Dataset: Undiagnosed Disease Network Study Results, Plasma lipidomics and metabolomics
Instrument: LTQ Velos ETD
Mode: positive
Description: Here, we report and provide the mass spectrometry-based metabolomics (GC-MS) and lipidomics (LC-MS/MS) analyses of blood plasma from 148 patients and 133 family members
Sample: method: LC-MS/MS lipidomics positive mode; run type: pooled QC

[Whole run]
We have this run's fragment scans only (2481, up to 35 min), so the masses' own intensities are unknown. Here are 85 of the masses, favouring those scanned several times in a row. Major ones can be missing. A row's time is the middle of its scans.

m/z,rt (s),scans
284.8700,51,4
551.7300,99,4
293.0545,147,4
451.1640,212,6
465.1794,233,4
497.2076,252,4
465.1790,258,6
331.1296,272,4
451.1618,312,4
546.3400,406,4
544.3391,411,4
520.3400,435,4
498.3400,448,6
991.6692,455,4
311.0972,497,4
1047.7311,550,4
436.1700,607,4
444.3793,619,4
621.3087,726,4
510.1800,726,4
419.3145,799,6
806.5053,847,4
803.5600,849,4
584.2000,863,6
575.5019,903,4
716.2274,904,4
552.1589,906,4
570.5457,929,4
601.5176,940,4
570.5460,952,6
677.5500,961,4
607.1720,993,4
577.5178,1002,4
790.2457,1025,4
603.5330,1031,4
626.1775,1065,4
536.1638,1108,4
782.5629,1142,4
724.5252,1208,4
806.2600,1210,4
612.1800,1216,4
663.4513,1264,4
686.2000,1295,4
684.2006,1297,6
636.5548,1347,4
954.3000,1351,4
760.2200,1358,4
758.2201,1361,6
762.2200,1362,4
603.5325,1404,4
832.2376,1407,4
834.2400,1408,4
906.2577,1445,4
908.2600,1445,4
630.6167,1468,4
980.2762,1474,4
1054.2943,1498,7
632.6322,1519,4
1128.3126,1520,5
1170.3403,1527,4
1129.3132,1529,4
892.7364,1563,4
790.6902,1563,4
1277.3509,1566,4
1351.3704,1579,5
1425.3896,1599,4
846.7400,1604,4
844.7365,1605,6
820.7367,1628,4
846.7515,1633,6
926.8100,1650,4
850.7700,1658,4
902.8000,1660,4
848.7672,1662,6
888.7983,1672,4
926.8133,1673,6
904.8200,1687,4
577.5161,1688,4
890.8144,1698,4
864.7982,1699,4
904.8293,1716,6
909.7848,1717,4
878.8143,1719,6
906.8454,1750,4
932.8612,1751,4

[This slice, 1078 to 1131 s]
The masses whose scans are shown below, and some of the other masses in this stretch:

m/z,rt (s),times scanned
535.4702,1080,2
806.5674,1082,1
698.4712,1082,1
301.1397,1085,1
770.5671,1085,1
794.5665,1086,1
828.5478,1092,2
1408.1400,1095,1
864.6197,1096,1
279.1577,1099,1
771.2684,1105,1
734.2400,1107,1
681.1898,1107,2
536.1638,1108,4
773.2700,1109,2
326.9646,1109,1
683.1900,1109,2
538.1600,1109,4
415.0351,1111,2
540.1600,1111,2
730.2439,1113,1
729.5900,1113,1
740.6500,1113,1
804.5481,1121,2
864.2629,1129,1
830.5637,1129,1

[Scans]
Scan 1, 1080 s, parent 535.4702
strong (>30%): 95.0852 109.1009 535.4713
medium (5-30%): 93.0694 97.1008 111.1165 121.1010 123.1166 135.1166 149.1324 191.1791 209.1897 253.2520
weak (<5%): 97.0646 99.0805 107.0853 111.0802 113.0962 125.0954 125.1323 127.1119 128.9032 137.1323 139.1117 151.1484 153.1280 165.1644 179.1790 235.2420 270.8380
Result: Ion formula C34H63O4+; adduct and structure open. Class: Glycerolipids.
Peaks: m/z 93.0694 C7H9+ | m/z 95.0852 C7H11+ | m/z 97.0646 C6H9O+ | m/z 97.1008 C7H13+ | m/z 99.0805 C6H11O+ | m/z 107.0853 C8H11+ | m/z 109.1009 C8H13+ | m/z 111.0802 C7H11O+ | m/z 111.1165 C8H15+ | m/z 121.1010 C9H13+ | m/z 123.1166 C9H15+ | m/z 135.1166 C10H15+ | m/z 137.1323 C10H17+ | m/z 139.1117 C9H15O+ | m/z 149.1324 C11H17+ | m/z 151.1484 C11H19+ | m/z 153.1280 C10H17O+ | m/z 191.1791 C14H23+ | m/z 209.1897 C14H25O+ | m/z 235.2420 C17H31+ | m/z 253.2520 C17H33O+ | m/z 535.4713 C34H63O4+ precursor

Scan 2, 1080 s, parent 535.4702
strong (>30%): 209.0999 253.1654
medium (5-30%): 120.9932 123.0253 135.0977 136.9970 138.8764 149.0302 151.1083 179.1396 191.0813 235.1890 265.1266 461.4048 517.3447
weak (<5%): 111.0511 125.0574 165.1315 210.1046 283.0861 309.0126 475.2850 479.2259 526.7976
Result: Ion formula C34H63O4+; adduct and structure open. A better scan would help confirm this. Much of the strong signal is not assigned to this ion.

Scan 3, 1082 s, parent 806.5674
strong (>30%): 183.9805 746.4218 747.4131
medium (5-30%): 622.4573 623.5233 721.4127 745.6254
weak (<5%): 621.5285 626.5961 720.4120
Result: Ion formula probably C46H81NO8P+. A better scan would help confirm this.

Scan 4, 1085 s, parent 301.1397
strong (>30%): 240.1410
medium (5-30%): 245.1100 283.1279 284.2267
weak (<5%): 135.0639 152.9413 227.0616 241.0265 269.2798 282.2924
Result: Ion formula C16H22NaO4+; adduct and structure open. Another ion of the same compound would help confirm this.

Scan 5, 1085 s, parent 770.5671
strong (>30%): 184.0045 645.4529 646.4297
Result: Ion formula probably C43H81NO8P+. A better scan would help confirm this.

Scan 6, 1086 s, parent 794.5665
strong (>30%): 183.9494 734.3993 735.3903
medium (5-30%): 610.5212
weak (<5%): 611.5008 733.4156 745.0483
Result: Ion formula probably C45H81NO8P+. A better scan would help confirm this. Much of the strong signal is not assigned to this ion.

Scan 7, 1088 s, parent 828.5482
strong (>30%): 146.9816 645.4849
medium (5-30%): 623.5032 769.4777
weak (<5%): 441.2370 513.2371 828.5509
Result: C46H80NNaO8P+; most likely C46H80NO8P as [M+Na]+. No structure assigned. Class: Glycerophospholipids.
Peaks: m/z 146.9816 C2H5NaO4P+ | m/z 513.2371 C27H39NaO6P+ | m/z 623.5032 C41H67O4+ | m/z 769.4777 C43H71NaO8P+ (C3H9N lost) | m/z 828.5509 C46H80NNaO8P+ precursor

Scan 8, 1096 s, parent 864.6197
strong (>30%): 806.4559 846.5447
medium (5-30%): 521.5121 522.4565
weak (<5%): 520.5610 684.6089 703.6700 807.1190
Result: Ion formula probably C46H88NO13+. What was isolated is the M+2 isotope of that ion.

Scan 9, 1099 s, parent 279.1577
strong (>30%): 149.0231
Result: C16H23O4+; most likely C16H22O4 as [M+H]+. No structure assigned. Class: Benzene and substituted derivatives.
Possible structures for C16H22O4 [M+H]+ (probability): Dibutyl phthalate, CCCCOC(=O)c1ccccc1C(=O)OCCCC 0.29 | Diisobutyl phthalate, CC(C)COC(=O)c1ccccc1C(=O)OCC(C)C 0.06 | Octyl hydrogen phthalate, CCCCCCCCOC(=O)c1ccccc1C(=O)O 0.06 | not listed 0.59
Peaks: m/z 149.0231 C8H5O3+

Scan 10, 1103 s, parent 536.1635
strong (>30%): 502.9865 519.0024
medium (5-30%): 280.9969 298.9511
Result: Reads as siloxane background ion. A better scan would help confirm this.

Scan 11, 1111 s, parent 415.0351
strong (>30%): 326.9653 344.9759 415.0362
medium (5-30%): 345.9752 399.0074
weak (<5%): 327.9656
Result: Reads as inorganic or metal-containing ion.

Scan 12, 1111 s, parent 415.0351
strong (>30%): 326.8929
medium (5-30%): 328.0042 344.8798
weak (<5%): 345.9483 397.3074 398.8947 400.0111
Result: Reads as inorganic or metal-containing ion. A better scan would help confirm this.

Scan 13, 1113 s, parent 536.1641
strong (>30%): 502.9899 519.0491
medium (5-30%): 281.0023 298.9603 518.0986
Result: Reads as siloxane background ion. A better scan would help confirm this.

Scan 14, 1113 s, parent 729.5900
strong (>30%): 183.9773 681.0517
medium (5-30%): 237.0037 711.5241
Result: Ion formula probably C41H82N2O6P+. A better scan would help confirm this. Much of the strong signal is not assigned to this ion.

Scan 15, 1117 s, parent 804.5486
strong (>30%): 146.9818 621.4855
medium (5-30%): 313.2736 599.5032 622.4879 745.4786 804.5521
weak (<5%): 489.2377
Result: C44H80NNaO8P+; most likely C44H80NO8P as [M+Na]+. No structure assigned. Class: Glycerophospholipids.
Peaks: m/z 146.9818 C2H5NaO4P+ | m/z 313.2736 C19H37O3+ | m/z 489.2377 C25H39NaO6P+ | m/z 599.5032 C39H67O4+ | m/z 745.4786 C41H71NaO8P+ (C3H9N lost) | m/z 804.5521 C44H80NNaO8P+ precursor

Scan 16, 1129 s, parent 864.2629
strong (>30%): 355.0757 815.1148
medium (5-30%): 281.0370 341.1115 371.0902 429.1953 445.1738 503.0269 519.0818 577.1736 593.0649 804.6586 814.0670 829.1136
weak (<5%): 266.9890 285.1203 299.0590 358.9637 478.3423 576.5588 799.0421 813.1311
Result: Reads as siloxane background ion. A better scan would help confirm this.

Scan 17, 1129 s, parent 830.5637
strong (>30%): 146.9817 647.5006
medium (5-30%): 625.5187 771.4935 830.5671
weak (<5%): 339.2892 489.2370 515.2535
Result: C46H82NNaO8P+; most likely C46H82NO8P as [M+Na]+. No structure assigned. Class: Glycerophospholipids.
Peaks: m/z 146.9817 C2H5NaO4P+ | m/z 771.4935 C43H73NaO8P+ (C3H9N lost) | m/z 830.5671 C46H82NNaO8P+ precursor

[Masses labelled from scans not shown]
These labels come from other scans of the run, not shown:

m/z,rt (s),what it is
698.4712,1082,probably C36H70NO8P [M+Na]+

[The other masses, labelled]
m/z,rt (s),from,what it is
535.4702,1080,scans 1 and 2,C34H63O4+
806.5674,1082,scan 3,tentatively C46H81NO8P+
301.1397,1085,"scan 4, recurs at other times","probably C16H22NaO4+ (perhaps background, or a peak's tail)"
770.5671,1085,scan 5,tentatively C43H81NO8P+
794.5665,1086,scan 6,tentatively C45H81NO8P+ (the spectrum may be mixed)
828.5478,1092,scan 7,probably C46H80NO8P [M+Na]+
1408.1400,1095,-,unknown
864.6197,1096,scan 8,perhaps an isotope peak of C46H88NO13+
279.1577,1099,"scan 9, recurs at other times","probably C16H22O4 [M+H]+ (perhaps background, or a peak's tail)"
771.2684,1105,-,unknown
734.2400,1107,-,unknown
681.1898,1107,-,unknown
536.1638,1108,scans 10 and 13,probably a siloxane background ion
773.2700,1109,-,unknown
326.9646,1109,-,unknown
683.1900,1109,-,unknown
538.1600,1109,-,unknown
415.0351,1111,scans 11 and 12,probably an inorganic or metal-containing ion
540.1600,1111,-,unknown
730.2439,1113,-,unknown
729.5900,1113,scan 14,tentatively C41H82N2O6P+ (the spectrum may be mixed)
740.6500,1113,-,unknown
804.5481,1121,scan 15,probably C44H80NO8P [M+Na]+
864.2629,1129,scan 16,probably a siloxane background ion
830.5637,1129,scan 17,probably C46H82NO8P [M+Na]+